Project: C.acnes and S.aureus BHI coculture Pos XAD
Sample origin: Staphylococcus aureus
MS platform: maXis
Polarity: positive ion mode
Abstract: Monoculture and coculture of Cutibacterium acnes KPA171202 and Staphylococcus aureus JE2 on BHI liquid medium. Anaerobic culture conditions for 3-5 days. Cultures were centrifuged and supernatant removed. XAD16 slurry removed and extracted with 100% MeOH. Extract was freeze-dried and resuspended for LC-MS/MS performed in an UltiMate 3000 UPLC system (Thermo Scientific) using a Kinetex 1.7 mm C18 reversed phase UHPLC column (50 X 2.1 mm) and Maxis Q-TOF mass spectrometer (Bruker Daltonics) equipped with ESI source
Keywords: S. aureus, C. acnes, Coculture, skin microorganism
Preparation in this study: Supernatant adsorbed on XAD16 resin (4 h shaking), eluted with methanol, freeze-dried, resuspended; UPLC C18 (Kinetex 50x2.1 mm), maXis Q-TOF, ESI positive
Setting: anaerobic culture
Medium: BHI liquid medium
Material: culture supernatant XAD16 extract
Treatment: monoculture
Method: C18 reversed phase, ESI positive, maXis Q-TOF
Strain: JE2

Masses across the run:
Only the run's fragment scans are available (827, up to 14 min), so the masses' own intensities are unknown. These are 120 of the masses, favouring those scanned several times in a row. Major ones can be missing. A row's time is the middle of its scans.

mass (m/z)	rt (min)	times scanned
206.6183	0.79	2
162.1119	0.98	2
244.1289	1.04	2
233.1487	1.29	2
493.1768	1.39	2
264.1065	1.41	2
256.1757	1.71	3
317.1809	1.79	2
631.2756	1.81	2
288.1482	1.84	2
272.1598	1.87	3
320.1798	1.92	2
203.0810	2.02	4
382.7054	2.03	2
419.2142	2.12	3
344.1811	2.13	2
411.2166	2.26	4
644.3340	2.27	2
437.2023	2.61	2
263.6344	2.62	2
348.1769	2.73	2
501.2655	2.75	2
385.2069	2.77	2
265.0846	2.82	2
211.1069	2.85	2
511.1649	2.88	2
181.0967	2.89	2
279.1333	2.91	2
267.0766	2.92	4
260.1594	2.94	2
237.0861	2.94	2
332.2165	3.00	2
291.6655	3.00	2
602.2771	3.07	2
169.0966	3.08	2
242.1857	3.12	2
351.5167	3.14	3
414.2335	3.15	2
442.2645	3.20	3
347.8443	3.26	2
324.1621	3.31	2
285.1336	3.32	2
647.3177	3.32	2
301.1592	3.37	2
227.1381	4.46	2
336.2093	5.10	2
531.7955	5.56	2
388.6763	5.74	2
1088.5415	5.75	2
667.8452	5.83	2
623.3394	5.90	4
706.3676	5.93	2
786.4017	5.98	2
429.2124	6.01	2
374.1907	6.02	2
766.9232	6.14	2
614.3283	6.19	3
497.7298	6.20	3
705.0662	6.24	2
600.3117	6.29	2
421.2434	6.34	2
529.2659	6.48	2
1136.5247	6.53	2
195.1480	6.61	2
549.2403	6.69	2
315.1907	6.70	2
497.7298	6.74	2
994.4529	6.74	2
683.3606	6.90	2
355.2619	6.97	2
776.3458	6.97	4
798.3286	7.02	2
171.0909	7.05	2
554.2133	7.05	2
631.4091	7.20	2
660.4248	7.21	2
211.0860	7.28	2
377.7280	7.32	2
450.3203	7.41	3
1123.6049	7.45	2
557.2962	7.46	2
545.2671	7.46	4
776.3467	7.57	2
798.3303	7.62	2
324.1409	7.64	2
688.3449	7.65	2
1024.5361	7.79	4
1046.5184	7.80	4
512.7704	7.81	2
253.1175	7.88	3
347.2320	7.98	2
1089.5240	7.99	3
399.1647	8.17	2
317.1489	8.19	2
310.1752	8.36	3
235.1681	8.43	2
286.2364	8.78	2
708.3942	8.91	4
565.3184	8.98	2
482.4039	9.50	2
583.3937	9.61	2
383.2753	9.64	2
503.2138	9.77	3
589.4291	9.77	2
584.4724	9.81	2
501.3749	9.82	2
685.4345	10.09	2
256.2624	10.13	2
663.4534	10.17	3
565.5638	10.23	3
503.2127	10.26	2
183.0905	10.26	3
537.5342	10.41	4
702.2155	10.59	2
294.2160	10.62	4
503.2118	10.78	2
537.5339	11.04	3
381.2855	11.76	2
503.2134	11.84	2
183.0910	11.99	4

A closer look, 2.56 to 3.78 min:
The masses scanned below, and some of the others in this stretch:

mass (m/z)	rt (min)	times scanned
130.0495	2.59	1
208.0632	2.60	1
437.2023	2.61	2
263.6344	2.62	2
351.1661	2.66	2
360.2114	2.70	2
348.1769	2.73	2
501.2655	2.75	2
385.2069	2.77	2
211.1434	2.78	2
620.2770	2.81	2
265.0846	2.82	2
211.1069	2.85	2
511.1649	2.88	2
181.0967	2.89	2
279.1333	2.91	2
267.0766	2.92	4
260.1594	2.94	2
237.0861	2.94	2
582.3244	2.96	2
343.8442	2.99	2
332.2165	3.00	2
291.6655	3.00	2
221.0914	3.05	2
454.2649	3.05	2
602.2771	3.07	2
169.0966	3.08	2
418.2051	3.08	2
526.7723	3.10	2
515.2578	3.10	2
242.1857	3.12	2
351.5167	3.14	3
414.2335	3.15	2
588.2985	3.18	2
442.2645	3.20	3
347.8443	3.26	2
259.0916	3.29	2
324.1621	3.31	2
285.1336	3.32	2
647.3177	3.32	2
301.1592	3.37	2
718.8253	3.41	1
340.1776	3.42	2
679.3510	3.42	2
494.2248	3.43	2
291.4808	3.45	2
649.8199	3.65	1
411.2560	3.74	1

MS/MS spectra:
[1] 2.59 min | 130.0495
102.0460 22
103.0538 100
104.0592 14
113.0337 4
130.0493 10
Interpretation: Ion formula probably C5H8NO3+. Possibly formed in the source. Some main peaks are unassigned, so the spectrum may be mixed.

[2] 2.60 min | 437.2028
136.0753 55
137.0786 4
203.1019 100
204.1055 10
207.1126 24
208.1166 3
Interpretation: C20H29N4O7+; most likely C20H28N4O7 as [M+H]+. No structure assigned. Estimated probability 0.95. Likely class: Polypeptides.
Assigned peaks:
  207.1126 = C11H15N2O2+
  203.1019 = C8H15N2O4+
  136.0753 = C8H10NO+
Ranked candidates for C20H28N4O7 [M+H]+:
  0.21 CC(N)C(=O)NC(Cc1ccc(O)cc1)C(=O)N1CCCC1C(=O)NC(CO)C(=O)O (in silico)
  0.79 none of these

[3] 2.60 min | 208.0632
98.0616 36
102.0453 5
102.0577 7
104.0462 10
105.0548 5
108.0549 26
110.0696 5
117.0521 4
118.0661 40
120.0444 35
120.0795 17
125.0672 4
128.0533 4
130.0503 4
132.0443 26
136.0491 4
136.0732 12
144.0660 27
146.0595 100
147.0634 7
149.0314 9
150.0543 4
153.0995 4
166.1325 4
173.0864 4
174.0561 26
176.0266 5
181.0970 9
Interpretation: The ion is C7H14NO4S+. A better scan would help confirm this.

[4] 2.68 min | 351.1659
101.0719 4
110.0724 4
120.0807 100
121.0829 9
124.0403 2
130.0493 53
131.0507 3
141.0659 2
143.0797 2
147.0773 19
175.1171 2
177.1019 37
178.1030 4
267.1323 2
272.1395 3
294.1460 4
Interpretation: Tentatively Gly-Phe-Gln, NCC(=O)NC(Cc1ccccc1)C(=O)NC(CCC(N)=O)C(=O)O or a related isomer (C16H22N4O5, [M+H]+). Estimated probability 0.69. Likely class: Carboxylic acids and derivatives.
Assigned peaks:
  177.1019 = C10H13N2O+ (loss of C6H10N2O4)
  130.0493 = C5H8NO3+
  120.0807 = C8H10N+

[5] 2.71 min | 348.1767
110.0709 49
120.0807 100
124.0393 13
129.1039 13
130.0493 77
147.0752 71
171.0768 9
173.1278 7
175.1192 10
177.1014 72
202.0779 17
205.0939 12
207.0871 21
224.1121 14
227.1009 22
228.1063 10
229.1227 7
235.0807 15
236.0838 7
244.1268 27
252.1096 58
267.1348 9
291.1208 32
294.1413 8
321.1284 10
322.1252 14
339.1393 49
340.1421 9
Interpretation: Low-mass fragments fit 147.0752 C5H11N2O3+, 130.0493 C5H8NO3+, 124.0393 C6H6NO2+, 120.0807 C8H10N+. Commonly read as 120.0807 (phenylalanine immonium), though other structures fit. No confident formula. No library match.

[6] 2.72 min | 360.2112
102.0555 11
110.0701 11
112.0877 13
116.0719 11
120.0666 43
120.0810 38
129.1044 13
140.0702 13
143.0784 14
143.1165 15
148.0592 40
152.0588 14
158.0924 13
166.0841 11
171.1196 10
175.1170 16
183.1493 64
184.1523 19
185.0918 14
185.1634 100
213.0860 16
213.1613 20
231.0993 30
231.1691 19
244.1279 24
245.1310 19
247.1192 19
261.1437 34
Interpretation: C16H30N3O6+; most likely C16H29N3O6 as [M+H]+. No structure assigned. A better scan would help confirm this. Estimated probability 0.90.
Assigned peaks:
  261.1437 = C11H21N2O5+ (loss of C5H9NO)
  247.1192 = C14H17NO3+•
  244.1279 = C10H18N3O4+ (loss of C6H12O2)
  231.1691 = C11H23N2O3+ (loss of C5H7NO3)
  231.0993 = C14H15O3+
  213.0860 = C9H13N2O4+ (loss of C7H17NO2)
  185.1634 = C10H21N2O+ (loss of C6H9NO5)
  185.0918 = C8H13N2O3+ (loss of C8H17NO3)
  183.1493 = C10H19N2O+ (loss of C6H11NO5)
  158.0924 = C6H12N3O2+
  148.0592 = C5H10NO4+
  143.1165 = C7H15N2O+
  140.0702 = C7H10NO2+
  120.0810 = C8H10N+
  110.0701 = C5H8N3+
  102.0555 = C4H8NO2+

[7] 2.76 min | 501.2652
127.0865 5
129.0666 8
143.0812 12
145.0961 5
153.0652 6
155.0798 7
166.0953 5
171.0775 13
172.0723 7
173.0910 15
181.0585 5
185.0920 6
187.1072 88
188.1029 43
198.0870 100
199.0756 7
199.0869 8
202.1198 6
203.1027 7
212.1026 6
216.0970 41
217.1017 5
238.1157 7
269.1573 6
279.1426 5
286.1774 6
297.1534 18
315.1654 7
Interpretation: Ion formula probably C21H37N6O8+. Estimated probability 0.55.
Assigned peaks:
  315.1654 = C13H23N4O5+ (loss of C8H14N2O3)
  216.0970 = C8H14N3O4+
  212.1026 = C9H14N3O3+
  199.0869 = C12H11N2O+
  199.0756 = C13H11O2+
  198.0870 = C8H12N3O3+
  188.1029 = C7H14N3O3+
  187.1072 = C8H15N2O3+
  185.0920 = C8H13N2O3+
  173.0910 = C7H13N2O3+
  171.0775 = C10H9N3+•
  153.0652 = C7H9N2O2+
  145.0961 = C6H13N2O2+
  143.0812 = C6H11N2O2+
  127.0865 = C6H11N2O+

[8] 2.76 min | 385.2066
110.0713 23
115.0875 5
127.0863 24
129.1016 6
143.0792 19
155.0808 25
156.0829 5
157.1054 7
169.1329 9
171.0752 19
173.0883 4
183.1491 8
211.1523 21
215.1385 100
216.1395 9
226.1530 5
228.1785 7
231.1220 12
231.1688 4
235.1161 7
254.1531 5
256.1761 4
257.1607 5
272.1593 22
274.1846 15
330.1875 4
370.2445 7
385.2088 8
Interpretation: Ion formula probably C17H29N4O6+. Estimated probability 0.56.
Assigned peaks:
  385.2088 = precursor
  272.1593 = C12H22N3O4+ (loss of C5H7NO2)
  257.1607 = C11H21N4O3+ (loss of C6H8O3)
  235.1161 = C10H19O6+ (loss of C7H10N4)
  231.1688 = C11H23N2O3+ (loss of C6H6N2O3)
  231.1220 = C11H19O5+ (loss of C6H10N4O)
  226.1530 = C11H20N3O2+ (loss of C6H9NO4)
  215.1385 = C10H19N2O3+ (loss of C7H10N2O3)
  183.1491 = C10H19N2O+
  171.0752 = C7H11N2O3+
  169.1329 = C9H17N2O+
  155.0808 = C7H11N2O2+
  129.1016 = C6H13N2O+
  127.0863 = C6H11N2O+
  110.0713 = C5H8N3+

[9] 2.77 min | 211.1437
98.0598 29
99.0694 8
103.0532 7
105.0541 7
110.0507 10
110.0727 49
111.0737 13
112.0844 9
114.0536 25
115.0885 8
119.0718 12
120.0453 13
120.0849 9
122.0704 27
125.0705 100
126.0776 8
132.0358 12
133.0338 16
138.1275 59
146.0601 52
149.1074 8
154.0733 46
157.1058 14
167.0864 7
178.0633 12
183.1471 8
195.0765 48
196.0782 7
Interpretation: Low-mass fragments fit 138.1275 C9H16N+, 103.0532 C8H7+. Tentative formulas, best first: C11H19N2O2+, score 0.41. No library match.

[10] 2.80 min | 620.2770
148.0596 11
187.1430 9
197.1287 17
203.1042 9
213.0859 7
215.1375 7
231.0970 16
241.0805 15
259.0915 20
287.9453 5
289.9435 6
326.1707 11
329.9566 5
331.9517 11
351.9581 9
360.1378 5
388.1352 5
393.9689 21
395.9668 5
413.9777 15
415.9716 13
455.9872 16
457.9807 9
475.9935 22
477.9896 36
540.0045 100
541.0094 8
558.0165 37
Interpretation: The ion is C25H42N5O13+. A better scan would help confirm this. Some main peaks are unassigned, so the spectrum may be mixed.

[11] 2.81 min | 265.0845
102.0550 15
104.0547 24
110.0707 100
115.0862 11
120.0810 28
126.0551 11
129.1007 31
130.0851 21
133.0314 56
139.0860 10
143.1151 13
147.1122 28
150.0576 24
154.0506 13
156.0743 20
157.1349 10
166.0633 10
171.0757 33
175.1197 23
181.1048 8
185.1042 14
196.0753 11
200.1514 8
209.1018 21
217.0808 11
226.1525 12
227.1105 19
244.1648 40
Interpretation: The ion is C9H17N2O5S+. A better scan would help confirm this.

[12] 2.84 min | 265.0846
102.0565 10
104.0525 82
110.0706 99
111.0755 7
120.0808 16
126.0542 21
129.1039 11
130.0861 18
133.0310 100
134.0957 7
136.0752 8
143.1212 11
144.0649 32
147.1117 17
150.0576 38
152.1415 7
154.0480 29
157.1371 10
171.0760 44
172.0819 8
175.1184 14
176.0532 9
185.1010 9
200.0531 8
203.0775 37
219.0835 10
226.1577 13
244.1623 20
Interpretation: C9H17N2O5S+; most likely C9H16N2O5S as [M+H]+. No structure assigned. Estimated probability 0.95.
Assigned peaks:
  171.0760 = C7H11N2O3+ (loss of C2H6O2S)
  150.0576 = C5H12NO2S+ (loss of C4H5NO3)
  147.1117 = C6H15N2O2+ (loss of C3H2O3S)
  144.0649 = C6H10NO3+ (loss of C3H7NO2S)
  136.0752 = C8H10NO+
  134.0957 = C9H12N+
  133.0310 = C5H9O2S+ (loss of C4H8N2O3)
  130.0861 = C6H12NO2+ (loss of C3H5NO3S)
  126.0542 = C6H8NO2+ (loss of C3H9NO3S)
  120.0808 = C8H10N+
  104.0525 = C4H10NS+ (loss of C5H7NO5)
Ranked candidates for C9H16N2O5S [M+H]+:
  0.22 CSCCC(NC(=O)CC(N)C(=O)O)C(=O)O
  0.07 Asp-Met, CSCCC(NC(=O)C(N)CC(=O)O)C(=O)O
  0.71 none of these

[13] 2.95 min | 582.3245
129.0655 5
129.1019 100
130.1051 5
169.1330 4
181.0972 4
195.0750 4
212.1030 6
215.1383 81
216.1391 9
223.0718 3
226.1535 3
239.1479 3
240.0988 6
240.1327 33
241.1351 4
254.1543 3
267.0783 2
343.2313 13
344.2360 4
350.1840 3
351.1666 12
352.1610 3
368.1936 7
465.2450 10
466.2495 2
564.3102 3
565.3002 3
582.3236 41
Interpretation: C26H44N7O8+; most likely C26H43N7O8 as [M+H]+. No structure assigned. Estimated probability 0.99. Likely class: Polypeptides.
Assigned peaks:
  582.3236 = precursor
  240.1327 = C11H18N3O3+
  240.0988 = C11H10N7+
  215.1383 = C10H19N2O3+
  212.1030 = C9H14N3O3+
  181.0972 = C9H13N2O2+
  129.1019 = C6H13N2O+
  129.0655 = C5H9N2O2+
Ranked candidates for C26H43N7O8 [M+H]+:
  0.17 CC(C)C(NC(=O)C1CCCN1C(=O)C(CCCCN)NC(=O)C(CCC(N)=O)NC(=O)C1CCC(=O)N1)C(=O)O (in silico)
  0.83 none of these

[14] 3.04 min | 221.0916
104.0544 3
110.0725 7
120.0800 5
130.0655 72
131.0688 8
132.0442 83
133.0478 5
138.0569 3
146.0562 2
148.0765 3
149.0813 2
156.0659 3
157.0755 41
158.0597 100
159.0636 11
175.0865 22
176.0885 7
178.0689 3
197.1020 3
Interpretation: C11H13N2O3+; most likely C11H12N2O3 as [M+H]+. No structure assigned. Estimated probability 0.97. Likely class: Indoles and derivatives.
Assigned peaks:
  175.0865 = C10H11N2O+ (loss of CH2O2)
  158.0597 = C10H8NO+ (loss of CH5NO2)
  157.0755 = C10H9N2+ (loss of CH2O2 + H2O)
  132.0442 = C8H6NO+ (loss of C3H7NO2)
  130.0655 = C9H8N+ (loss of C2H5NO3)
  120.0800 = C8H10N+ (loss of C3H3NO3)
Ranked candidates for C11H12N2O3 [M+H]+:
  0.21 Oxindolylalanine, NC(CC1C(=O)Nc2ccccc21)C(=O)O
  0.05 2-amino-3-(3-hydroxyindol-3-yl)propanoic acid, NC(CC1(O)C=Nc2ccccc21)C(=O)O
  0.04 2-(3-amino-2-oxo-3,4-dihydro-1H-quinolin-4-yl)acetic acid, NC1C(=O)Nc2ccccc2C1CC(=O)O
  0.03 NC1CC2(O)C(O)c3ccccc3N2C1=O (in silico)
  0.67 none of these

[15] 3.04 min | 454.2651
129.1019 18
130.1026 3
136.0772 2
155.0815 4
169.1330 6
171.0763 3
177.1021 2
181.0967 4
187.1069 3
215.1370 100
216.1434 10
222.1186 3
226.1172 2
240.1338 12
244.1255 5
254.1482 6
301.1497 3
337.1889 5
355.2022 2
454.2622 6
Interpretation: C21H36N5O6+; most likely C21H35N5O6 as [M+H]+. No structure assigned. Estimated probability 0.96. Likely class: Polypeptides.
Assigned peaks:
  454.2622 = precursor
  254.1482 = C12H20N3O3+
  244.1255 = C5H18N5O6+
  240.1338 = C11H18N3O3+
  216.1434 = C8H18N5O2+
  181.0967 = C9H13N2O2+
  169.1330 = C9H17N2O+
  129.1019 = C6H13N2O+
Ranked candidates for C21H35N5O6 [M+H]+:
  0.22 CC(C)C(NC(=O)C1CCCN1C(=O)C(CCCCN)NC(=O)C1CCC(=O)N1)C(=O)O (in silico)
  0.78 none of these

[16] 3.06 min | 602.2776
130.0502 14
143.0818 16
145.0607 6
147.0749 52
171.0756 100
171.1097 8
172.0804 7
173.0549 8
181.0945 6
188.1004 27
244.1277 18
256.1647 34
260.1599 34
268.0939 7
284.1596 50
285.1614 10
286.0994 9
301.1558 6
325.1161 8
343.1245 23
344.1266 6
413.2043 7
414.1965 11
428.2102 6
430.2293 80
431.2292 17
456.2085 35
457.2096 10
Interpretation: C24H40N7O11+; most likely C24H39N7O11 as [M+H]+. No structure assigned. Estimated probability 0.97. Likely class: Carboxylic acids and derivatives.
Assigned peaks:
  456.2085 = C19H30N5O8+ (loss of C5H10N2O3)
  431.2292 = C22H31N4O5+ (loss of C2H9N3O6)
  343.1245 = C13H19N4O7+
  325.1161 = C18H17N2O4+
  268.0939 = C12H10N7O+
  256.1647 = C12H22N3O3+
  244.1277 = C10H18N3O4+
  173.0549 = C6H9N2O4+
  171.0756 = C7H11N2O3+
  147.0749 = C5H11N2O3+
  145.0607 = C5H9N2O3+
  143.0818 = C6H11N2O2+
  130.0502 = C5H8NO3+

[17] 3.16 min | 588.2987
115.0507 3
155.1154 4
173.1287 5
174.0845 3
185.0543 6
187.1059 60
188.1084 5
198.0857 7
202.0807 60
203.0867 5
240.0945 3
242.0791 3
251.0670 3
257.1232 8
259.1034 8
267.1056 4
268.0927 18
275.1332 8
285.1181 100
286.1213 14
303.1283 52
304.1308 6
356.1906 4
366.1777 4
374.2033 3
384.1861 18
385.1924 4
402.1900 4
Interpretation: C24H42N7O10+; most likely C24H41N7O10 as [M+H]+. No structure assigned. Estimated probability 0.96. Likely class: Carboxylic acids and derivatives.
Assigned peaks:
  275.1332 = C10H19N4O5+
  267.1056 = C10H19O8+
  259.1034 = C9H15N4O5+
  202.0807 = C7H12N3O4+
  198.0857 = C8H12N3O3+
  185.0543 = C7H9N2O4+
  173.1287 = C8H17N2O2+

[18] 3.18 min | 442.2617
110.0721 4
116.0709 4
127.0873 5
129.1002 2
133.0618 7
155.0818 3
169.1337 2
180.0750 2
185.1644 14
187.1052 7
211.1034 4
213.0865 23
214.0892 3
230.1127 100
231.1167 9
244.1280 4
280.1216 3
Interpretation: C20H36N5O6+; most likely C20H35N5O6 as [M+H]+. No structure assigned. Estimated probability 0.76.
Assigned peaks:
  230.1127 = C9H16N3O4+
  213.0865 = C9H13N2O4+
  185.1644 = C10H21N2O+
Ranked candidates for C20H35N5O6 [M+H]+:
  0.10 CCC(C)C(N)C(=O)NC(C(=O)N1CCCC1C(=O)NC(CC(N)=O)C(=O)O)C(C)C (in silico)
  0.05 CC(C)CC(N)C(=O)NC(C(=O)N1CCCC1C(=O)NC(CC(N)=O)C(=O)O)C(C)C (in silico)
  0.85 none of these

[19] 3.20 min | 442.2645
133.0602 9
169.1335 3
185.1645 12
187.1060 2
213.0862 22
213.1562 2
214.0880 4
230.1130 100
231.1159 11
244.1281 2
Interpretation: C20H36N5O6+; most likely C20H35N5O6 as [M+H]+. No structure assigned. Estimated probability 0.99.
Assigned peaks:
  230.1130 = C9H16N3O4+
  213.0862 = C9H13N2O4+
  185.1645 = C10H21N2O+
  133.0602 = C4H9N2O3+
Ranked candidates for C20H35N5O6 [M+H]+:
  0.10 CCC(C)C(N)C(=O)NC(C(=O)N1CCCC1C(=O)NC(CC(N)=O)C(=O)O)C(C)C (in silico)
  0.07 CC(C)CC(N)C(=O)NC(C(=O)N1CCCC1C(=O)NC(CC(N)=O)C(=O)O)C(C)C (in silico)
  0.83 none of these

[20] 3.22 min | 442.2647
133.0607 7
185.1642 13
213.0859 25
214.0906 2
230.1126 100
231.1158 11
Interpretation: C20H36N5O6+; most likely C20H35N5O6 as [M+H]+. No structure assigned. Estimated probability 1.00.
Assigned peaks:
  230.1126 = C9H16N3O4+
  213.0859 = C9H13N2O4+
  185.1642 = C10H21N2O+
  133.0607 = C4H9N2O3+
Ranked candidates for C20H35N5O6 [M+H]+:
  0.10 CCC(C)C(N)C(=O)NC(C(=O)N1CCCC1C(=O)NC(CC(N)=O)C(=O)O)C(C)C (in silico)
  0.07 CC(C)CC(N)C(=O)NC(C(=O)N1CCCC1C(=O)NC(CC(N)=O)C(=O)O)C(C)C (in silico)
  0.83 none of these

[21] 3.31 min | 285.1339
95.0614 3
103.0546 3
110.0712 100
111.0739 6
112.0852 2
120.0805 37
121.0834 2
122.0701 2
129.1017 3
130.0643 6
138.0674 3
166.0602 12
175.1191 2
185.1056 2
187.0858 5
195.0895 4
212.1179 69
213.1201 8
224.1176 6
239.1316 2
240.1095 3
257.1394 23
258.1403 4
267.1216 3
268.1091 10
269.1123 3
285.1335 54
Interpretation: The ion is C15H17N4O2+. Estimated probability 1.00. Likely class: Carboxylic acids and derivatives.
Assigned peaks:
  285.1335 = precursor
  257.1394 = C14H17N4O+ (loss of CO)
  224.1176 = C14H14N3+ (loss of CH3NO2)
  212.1179 = C13H14N3+ (loss of C2H3NO2)
  187.0858 = C11H11N2O+ (loss of C4H6N2O)
  166.0602 = C7H8N3O2+ (loss of C8H9N)
  130.0643 = C9H8N+ (loss of C6H9N3O2)
  120.0805 = C8H10N+ (loss of C7H7N3O2)
  110.0712 = C5H8N3+ (loss of C10H9NO2)
Ranked candidates:
  0.49 CYCLO(-HIS-PHE), O=C1NC(Cc2cnc[nH]2)C(=O)NC1Cc1ccccc1 as [M+H]+
  0.14 Phe-his, NC(Cc1ccccc1)C(=O)NC(Cc1cnc[nH]1)C(=O)O as [M+H-H2O]+
  0.37 none of these

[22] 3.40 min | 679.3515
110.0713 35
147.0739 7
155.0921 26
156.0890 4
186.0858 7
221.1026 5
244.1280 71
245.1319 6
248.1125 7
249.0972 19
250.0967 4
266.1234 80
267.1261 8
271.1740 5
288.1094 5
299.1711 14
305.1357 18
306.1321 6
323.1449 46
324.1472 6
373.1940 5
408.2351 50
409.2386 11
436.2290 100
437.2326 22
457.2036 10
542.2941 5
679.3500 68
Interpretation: C29H47N10O9+; most likely C29H46N10O9 as [M+H]+. No structure assigned. Estimated probability 0.99. Likely class: Polypeptides.
Assigned peaks:
  679.3500 = precursor
  250.0967 = C15H12N3O+
  221.1026 = C10H13N4O2+
  186.0858 = C7H12N3O3+
  155.0921 = C6H11N4O+
  110.0713 = C5H8N3+
Ranked candidates for C29H46N10O9 [M+H]+:
  0.46 CC(C)CC(NC(=O)CNC(=O)C(CCC(N)=O)NC(=O)C(N)Cc1cnc[nH]1)C(=O)N1CCCC1C(=O)NC(CCC(N)=O)C(=O)O
  0.05 CCC(C)C(NC(=O)CNC(=O)C(CCC(N)=O)NC(=O)C(N)Cc1cnc[nH]1)C(=O)N1CCCC1C(=O)NC(CCC(N)=O)C(=O)O (in silico)
  0.49 none of these

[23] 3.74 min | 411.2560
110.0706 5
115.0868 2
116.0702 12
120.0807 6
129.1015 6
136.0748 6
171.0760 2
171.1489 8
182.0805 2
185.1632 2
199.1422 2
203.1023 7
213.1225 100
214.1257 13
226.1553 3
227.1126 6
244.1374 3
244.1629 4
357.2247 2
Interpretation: [M+H]+ of C20H34N4O5; probably CC(C)C(N)C(=O)NC(C(=O)N1CCCC1C(=O)N1CCCC1C(=O)O)C(C)C or a near isomer. Estimated probability 0.74. Likely class: Polypeptides.
Assigned peaks:
  227.1126 = C9H15N4O3+ (loss of C11H20O2)
  213.1225 = C10H17N2O3+ (loss of C10H18N2O2)
  203.1023 = C8H15N2O4+
  171.1489 = C9H19N2O+
  136.0748 = C8H10NO+
  129.1015 = C6H13N2O+
  120.0807 = C8H10N+
  116.0702 = C5H10NO2+
  110.0706 = C5H8N3+

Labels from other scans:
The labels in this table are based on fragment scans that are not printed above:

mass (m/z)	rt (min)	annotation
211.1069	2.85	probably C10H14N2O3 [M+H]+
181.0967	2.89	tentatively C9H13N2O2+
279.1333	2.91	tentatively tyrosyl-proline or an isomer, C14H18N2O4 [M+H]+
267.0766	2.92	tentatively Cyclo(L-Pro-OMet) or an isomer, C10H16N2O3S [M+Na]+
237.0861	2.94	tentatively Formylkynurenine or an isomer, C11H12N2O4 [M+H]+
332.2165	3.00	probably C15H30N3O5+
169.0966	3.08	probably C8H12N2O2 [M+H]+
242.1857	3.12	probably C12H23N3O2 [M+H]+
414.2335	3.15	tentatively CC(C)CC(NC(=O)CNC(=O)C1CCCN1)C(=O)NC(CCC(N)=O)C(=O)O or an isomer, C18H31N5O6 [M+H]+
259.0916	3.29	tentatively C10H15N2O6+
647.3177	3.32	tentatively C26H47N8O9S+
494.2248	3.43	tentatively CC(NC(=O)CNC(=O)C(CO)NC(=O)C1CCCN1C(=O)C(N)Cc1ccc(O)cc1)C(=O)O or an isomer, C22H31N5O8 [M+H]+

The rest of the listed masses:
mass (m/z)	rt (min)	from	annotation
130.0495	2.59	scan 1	tentatively C5H8NO3+ (the spectrum may be mixed)
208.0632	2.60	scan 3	probably C7H14NO4S+
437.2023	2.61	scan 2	probably C20H28N4O7 [M+H]+
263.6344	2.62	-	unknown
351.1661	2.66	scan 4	tentatively Gly-Phe-Gln or an isomer, C16H22N4O5 [M+H]+
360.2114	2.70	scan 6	probably C16H29N3O6 [M+H]+
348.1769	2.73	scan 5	unknown
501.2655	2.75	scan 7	tentatively C21H37N6O8+
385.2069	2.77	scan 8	tentatively C17H29N4O6+
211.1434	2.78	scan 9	unknown
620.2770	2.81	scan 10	probably C25H42N5O13+ (the spectrum may be mixed)
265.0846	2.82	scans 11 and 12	probably C9H16N2O5S [M+H]+
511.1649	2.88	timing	probably [2M+Na]+ of the molecule that gives 267.0766 (tentatively Cyclo(L-Pro-OMet) or an isomer)
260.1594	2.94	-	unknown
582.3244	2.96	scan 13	probably C26H43N7O8 [M+H]+
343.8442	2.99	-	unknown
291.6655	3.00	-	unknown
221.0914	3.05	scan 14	probably C11H12N2O3 [M+H]+
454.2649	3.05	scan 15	probably C21H35N5O6 [M+H]+
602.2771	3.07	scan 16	probably C24H39N7O11 [M+H]+
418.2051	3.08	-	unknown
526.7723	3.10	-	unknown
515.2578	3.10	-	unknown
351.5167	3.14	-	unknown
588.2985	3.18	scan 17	probably C24H41N7O10 [M+H]+
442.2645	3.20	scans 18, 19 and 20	probably C20H35N5O6 [M+H]+
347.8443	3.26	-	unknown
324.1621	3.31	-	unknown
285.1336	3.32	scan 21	C15H17N4O2+
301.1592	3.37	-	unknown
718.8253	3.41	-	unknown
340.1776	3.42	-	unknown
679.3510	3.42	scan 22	probably C29H46N10O9 [M+H]+
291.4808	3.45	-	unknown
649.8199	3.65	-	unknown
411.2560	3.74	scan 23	likely CC(C)C(N)C(=O)NC(C(=O)N1CCCC1C(=O)N1CCCC1C(=O)O)C(C)C or an isomer, C20H34N4O5 [M+H]+

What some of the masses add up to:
- At 2.92 min, 2 masses probably come from one molecule, tentatively Cyclo(L-Pro-OMet) or an isomer (C10H16N2O3S): 267.0766 [M+Na]+ and 511.1649 [2M+Na]+.